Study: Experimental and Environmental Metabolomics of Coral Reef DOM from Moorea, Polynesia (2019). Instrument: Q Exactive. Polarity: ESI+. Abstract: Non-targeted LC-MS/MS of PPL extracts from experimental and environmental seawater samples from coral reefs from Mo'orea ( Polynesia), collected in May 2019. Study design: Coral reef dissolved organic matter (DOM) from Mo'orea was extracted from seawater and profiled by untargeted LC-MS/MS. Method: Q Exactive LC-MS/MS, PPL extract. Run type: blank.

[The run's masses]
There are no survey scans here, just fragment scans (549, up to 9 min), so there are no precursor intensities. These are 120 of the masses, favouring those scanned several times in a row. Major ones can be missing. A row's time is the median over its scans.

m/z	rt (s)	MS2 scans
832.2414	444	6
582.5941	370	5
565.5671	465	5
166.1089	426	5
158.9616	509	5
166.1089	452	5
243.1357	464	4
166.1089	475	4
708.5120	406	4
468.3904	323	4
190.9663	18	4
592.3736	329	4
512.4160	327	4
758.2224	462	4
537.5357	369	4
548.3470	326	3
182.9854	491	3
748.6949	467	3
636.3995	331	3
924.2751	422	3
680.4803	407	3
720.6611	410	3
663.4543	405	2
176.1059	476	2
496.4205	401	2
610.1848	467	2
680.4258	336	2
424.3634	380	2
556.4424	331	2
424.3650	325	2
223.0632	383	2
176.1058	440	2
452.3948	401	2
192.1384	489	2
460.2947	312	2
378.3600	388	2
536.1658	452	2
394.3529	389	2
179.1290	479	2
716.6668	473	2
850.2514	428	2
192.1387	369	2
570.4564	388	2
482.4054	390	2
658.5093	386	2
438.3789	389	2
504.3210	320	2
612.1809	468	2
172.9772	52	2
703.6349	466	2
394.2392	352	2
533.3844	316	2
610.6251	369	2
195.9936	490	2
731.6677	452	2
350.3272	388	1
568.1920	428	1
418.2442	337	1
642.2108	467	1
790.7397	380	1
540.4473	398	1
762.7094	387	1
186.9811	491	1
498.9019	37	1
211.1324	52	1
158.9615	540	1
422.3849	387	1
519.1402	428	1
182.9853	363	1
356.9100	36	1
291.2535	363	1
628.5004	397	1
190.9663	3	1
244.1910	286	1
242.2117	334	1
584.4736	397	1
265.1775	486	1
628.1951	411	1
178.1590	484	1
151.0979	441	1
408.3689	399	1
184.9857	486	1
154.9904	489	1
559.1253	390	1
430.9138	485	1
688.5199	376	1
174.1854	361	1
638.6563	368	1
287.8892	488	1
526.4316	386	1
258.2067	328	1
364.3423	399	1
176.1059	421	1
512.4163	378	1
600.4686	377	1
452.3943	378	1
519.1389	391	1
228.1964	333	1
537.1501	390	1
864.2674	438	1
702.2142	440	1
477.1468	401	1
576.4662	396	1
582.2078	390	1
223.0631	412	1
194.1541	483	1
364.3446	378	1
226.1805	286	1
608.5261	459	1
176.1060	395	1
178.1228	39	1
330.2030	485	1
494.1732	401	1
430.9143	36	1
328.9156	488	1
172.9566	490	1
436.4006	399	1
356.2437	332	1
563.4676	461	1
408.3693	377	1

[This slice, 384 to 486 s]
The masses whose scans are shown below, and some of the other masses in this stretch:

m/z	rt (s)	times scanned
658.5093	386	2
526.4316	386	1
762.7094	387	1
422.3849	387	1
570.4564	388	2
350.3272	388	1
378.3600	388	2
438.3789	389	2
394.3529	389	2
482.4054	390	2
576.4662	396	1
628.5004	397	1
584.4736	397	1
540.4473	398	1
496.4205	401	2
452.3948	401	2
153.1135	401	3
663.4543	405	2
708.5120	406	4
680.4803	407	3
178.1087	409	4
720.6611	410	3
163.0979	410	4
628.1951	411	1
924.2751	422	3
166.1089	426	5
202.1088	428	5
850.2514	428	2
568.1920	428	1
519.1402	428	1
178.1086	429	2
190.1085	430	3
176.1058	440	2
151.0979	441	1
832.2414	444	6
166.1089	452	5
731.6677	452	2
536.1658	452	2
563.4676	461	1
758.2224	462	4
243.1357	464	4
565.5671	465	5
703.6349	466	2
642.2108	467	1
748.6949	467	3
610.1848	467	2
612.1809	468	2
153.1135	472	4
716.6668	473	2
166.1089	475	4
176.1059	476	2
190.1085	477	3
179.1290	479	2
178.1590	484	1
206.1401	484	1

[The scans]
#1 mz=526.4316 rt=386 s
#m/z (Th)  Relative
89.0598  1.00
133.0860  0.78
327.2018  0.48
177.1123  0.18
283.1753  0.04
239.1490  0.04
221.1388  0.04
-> Assigned product ions: 327.2018 C14H31O8+, 283.1753 C12H27O7+. C27H60NO8+; most likely C27H56O8 as [M+NH4]+. No structure assigned. Likely class: Organooxygen compounds.
Ranked candidates for C27H56O8 [M+NH4]+: CCCCCCCCCCCCCOCCOCCOCCOCCOCCOCCOCCO, p=0.19; CCCCCCCCCCCC(C)OCCOCCOCCOCCOCCOCCOCCO (in silico), p=0.10; other, p=0.71

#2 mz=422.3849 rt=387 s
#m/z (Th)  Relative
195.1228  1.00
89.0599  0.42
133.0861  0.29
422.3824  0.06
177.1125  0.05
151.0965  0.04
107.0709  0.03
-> C23H52NO5+; most likely C23H48O5 as [M+NH4]+. No structure assigned.
Ranked candidates for C23H48O5 [M+NH4]+: 2-[2-[2-(2-pentadecoxyethoxy)ethoxy]ethoxy]ethanol, CCCCCCCCCCCCCCCOCCOCCOCCOCCO, p=0.48; other, p=0.52

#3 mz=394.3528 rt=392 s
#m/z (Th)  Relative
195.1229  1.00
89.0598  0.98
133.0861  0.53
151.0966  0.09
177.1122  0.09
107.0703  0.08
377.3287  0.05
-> Fragment formulas: 195.1229 C8H19O5+, 151.0966 C6H15O4+, 107.0703 C4H11O3+. C21H48NO5+; most likely C21H44O5 as [M+NH4]+. No structure assigned. Likely class: Organooxygen compounds.
Ranked candidates for C21H44O5 [M+NH4]+: 2-[2-[2-(2-tridecoxyethoxy)ethoxy]ethoxy]ethanol, CCCCCCCCCCCCCOCCOCCOCCOCCO, p=0.13; 2-[2-[2-(2-tridecan-7-yloxyethoxy)ethoxy]ethoxy]ethanol, CCCCCCC(CCCCCC)OCCOCCOCCOCCO, p=0.06; CCCCCCCCCCCC(C)OCCOCCOCCOCCO (in silico), p=0.04; other, p=0.77

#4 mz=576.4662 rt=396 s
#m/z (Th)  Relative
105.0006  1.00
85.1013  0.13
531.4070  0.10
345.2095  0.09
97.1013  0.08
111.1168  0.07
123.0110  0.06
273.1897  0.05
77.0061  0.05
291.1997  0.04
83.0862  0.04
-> Fragments: 531.4070 C30H59O5S+, 105.0006 C3H5O2S+, 97.1013 C7H13+, 85.1013 C6H13+. C32H66NO5S+; most likely C32H62O5S as [M+NH4]+. No structure assigned. Likely class: Carboxylic acids and derivatives.

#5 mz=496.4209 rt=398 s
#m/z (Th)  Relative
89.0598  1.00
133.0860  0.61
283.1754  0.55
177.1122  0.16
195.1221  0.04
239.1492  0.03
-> C26H58NO7+; most likely C26H54O7 as [M+NH4]+. No structure assigned. Likely class: Organooxygen compounds.

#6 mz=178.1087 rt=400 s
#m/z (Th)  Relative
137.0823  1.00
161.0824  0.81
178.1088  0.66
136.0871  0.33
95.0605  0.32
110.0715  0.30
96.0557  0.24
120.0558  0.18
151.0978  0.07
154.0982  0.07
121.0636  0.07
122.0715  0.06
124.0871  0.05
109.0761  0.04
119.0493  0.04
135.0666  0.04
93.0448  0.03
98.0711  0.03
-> Assigned ions: 161.0824 C8H9N4+, 137.0823 C6H9N4+. Ion formula C8H12N5+; adduct and structure open.

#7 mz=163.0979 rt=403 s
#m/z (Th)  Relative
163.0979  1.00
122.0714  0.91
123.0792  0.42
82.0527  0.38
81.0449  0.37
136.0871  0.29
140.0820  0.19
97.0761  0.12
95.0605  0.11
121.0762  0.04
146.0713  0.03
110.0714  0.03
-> Fragments: 136.0871 C7H10N3+, 122.0714 C6H8N3+, 121.0762 C7H9N2+, 97.0761 C5H9N2+, 95.0605 C5H7N2+, 81.0449 C4H5N2+. Ion formula C8H11N4+; adduct and structure open.

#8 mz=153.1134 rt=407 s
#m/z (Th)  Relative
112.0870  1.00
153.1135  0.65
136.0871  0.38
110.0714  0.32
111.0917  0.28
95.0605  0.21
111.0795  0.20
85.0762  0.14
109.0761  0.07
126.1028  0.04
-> Fragments: 136.0871 C7H10N3+, 112.0870 C5H10N3+, 111.0917 C6H11N2+, 110.0714 C5H8N3+. Ion formula C7H13N4+; adduct and structure open.

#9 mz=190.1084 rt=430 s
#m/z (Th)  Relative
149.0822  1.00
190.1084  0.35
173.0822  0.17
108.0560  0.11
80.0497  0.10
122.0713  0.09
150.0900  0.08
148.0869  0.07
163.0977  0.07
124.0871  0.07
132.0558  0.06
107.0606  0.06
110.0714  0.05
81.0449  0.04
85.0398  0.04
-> Fragments: 173.0822 C9H9N4+, 149.0822 C7H9N4+, 148.0869 C8H10N3+, 122.0713 C6H8N3+, 108.0560 C5H6N3+, 80.0497 C5H6N+. Ion formula C9H12N5+; adduct and structure open.

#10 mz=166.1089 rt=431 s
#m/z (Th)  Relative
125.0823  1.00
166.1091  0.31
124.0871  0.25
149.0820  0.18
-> Peaks explained: 149.0820 C7H9N4+, 125.0823 C5H9N4+, 124.0871 C6H10N3+. Ion formula C7H12N5+; adduct and structure open.

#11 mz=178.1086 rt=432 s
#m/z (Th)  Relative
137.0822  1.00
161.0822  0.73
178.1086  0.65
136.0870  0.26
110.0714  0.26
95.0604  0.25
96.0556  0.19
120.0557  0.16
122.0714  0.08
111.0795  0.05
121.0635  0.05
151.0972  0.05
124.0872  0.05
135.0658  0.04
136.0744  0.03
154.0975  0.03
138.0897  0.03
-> Assigned product ions: 161.0822 C8H9N4+, 137.0822 C6H9N4+, 136.0870 C7H10N3+, 110.0714 C5H8N3+, 96.0556 C4H6N3+, 95.0604 C5H7N2+. Ion formula C8H12N5+; adduct and structure open.

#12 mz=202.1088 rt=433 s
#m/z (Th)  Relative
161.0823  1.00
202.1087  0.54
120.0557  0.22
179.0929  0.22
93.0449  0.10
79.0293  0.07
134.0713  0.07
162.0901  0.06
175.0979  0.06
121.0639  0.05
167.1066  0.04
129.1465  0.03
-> Fragments: 161.0823 C8H9N4+, 120.0557 C6H6N3+. Ion formula C10H12N5+; adduct and structure open.

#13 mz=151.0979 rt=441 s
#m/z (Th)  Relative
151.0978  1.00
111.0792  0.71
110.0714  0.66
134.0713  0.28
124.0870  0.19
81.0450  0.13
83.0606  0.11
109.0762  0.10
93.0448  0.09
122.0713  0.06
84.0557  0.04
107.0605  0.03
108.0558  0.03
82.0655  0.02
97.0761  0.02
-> Fragments: 134.0713 C7H8N3+, 110.0714 C5H8N3+. Ion formula C7H11N4+; adduct and structure open.

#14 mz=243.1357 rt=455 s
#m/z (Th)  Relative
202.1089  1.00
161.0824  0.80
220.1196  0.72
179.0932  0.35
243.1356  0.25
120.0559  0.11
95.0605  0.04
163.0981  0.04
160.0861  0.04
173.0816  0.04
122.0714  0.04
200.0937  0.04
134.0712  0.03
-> Ion formula C12H15N6+; adduct and structure open. This ion alone may not settle the call.

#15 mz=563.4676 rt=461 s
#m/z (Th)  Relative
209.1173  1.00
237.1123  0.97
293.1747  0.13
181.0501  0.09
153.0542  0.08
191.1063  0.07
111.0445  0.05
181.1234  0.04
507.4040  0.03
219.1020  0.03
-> C35H63O5+; most likely C35H62O5 as [M+H]+. No structure assigned.

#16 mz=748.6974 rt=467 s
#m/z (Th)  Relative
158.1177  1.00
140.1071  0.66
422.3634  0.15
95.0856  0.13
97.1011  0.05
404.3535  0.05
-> Formula only (level 4): ion C51H90NO2+; adduct uncertain.

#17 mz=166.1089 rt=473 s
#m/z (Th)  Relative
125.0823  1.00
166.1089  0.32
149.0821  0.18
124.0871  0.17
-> Assigned ions: 149.0821 C7H9N4+, 125.0823 C5H9N4+, 124.0871 C6H10N3+. Ion formula C7H12N5+; adduct and structure open.

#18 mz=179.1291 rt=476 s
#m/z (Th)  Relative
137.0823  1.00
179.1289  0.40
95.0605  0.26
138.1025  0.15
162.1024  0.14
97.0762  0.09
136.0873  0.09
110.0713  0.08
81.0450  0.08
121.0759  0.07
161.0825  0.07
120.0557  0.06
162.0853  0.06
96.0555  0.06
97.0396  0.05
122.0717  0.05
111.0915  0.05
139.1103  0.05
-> Peaks explained: 162.1024 C9H12N3+, 138.1025 C7H12N3+, 137.0823 C6H9N4+, 136.0873 C7H10N3+, 97.0762 C5H9N2+, 95.0605 C5H7N2+. Ion formula C9H15N4+; adduct and structure open.

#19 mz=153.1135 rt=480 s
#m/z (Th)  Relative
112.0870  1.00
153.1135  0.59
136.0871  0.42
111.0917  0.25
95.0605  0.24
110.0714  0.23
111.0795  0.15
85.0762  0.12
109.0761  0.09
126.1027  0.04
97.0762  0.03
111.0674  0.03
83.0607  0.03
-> Assigned product ions: 136.0871 C7H10N3+, 112.0870 C5H10N3+, 111.0917 C6H11N2+, 110.0714 C5H8N3+, 95.0605 C5H7N2+, 85.0762 C4H9N2+. Ion formula C7H13N4+; adduct and structure open.

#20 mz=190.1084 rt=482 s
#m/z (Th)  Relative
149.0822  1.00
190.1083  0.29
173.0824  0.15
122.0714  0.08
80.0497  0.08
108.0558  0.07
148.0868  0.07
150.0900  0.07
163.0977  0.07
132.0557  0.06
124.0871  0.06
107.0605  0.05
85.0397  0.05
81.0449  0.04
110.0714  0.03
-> Assigned ions: 173.0824 C9H9N4+, 149.0822 C7H9N4+. Ion formula C9H12N5+; adduct and structure open.

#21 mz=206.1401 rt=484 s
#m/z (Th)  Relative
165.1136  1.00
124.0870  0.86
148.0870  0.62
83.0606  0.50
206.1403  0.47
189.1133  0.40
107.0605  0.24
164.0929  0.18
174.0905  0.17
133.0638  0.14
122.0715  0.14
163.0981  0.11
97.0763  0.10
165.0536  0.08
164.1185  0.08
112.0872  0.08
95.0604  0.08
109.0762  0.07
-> Peaks explained: 165.1136 C8H13N4+, 124.0870 C6H10N3+. Ion formula C10H16N5+; adduct and structure open.

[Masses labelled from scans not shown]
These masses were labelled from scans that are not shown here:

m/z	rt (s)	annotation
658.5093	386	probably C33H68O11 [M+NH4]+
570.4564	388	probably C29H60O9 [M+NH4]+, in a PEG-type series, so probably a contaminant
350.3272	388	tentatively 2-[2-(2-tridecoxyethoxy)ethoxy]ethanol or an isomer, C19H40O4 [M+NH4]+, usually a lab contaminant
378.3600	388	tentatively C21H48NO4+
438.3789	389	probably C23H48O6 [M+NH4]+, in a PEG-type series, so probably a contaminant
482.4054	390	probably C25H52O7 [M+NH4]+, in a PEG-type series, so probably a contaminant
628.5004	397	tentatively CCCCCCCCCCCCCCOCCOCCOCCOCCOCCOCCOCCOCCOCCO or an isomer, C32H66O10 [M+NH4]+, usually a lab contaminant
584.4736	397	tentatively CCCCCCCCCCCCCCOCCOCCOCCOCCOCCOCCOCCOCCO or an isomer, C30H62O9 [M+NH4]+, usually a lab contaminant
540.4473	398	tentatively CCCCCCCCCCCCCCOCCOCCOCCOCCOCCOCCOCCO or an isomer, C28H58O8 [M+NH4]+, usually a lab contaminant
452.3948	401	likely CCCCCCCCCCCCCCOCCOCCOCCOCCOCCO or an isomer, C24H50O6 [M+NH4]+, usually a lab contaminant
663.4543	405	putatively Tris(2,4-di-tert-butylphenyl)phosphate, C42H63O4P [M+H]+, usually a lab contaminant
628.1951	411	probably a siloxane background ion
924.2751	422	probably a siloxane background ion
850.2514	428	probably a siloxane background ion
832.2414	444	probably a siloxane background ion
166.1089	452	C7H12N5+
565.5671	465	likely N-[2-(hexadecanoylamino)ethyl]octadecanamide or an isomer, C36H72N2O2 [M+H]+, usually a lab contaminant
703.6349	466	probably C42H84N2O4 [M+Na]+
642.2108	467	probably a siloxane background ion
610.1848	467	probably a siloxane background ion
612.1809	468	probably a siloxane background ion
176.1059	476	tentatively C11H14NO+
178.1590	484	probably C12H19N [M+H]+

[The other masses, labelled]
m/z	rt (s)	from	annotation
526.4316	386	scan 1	probably C27H56O8 [M+NH4]+, in a PEG-type series, so probably a contaminant
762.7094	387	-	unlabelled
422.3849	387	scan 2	probably C23H48O5 [M+NH4]+
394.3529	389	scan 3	probably C21H44O5 [M+NH4]+, in a PEG-type series, so probably a contaminant
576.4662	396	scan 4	probably C32H62O5S [M+NH4]+
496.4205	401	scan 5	probably C26H54O7 [M+NH4]+, in a PEG-type series, so probably a contaminant
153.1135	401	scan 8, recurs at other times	C7H13N4+ (perhaps background, or a peak's tail)
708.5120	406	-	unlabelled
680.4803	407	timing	probably [M+NH4]+ of the molecule that gives 663.4543 (putatively Tris(2,4-di-tert-butylphenyl)phosphate), usually a lab contaminant
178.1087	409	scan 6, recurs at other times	C8H12N5+ (perhaps background, or a peak's tail)
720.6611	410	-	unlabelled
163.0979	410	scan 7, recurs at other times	C8H11N4+ (perhaps background, or a peak's tail)
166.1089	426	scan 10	C7H12N5+
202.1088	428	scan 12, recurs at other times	C10H12N5+ (perhaps background, or a peak's tail)
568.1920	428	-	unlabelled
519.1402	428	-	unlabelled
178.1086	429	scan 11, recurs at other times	C8H12N5+ (perhaps background, or a peak's tail)
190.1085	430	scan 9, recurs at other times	C9H12N5+ (perhaps background, or a peak's tail)
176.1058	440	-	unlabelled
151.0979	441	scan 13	C7H11N4+
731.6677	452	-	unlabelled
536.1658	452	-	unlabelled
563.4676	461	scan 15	probably C35H62O5 [M+H]+
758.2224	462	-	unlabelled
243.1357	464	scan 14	probably C12H15N6+
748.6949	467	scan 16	C51H90NO2+
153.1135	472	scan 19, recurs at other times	C7H13N4+ (perhaps background, or a peak's tail)
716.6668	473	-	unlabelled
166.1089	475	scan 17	C7H12N5+
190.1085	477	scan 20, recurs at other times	C9H12N5+ (perhaps background, or a peak's tail)
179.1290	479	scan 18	C9H15N4+
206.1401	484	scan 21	C10H16N5+

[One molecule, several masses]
- At 405 s, 2 masses probably come from one molecule, putatively Tris(2,4-di-tert-butylphenyl)phosphate (C42H63O4P), usually a lab contaminant: 663.4543 [M+H]+ and 680.4803 [M+NH4]+.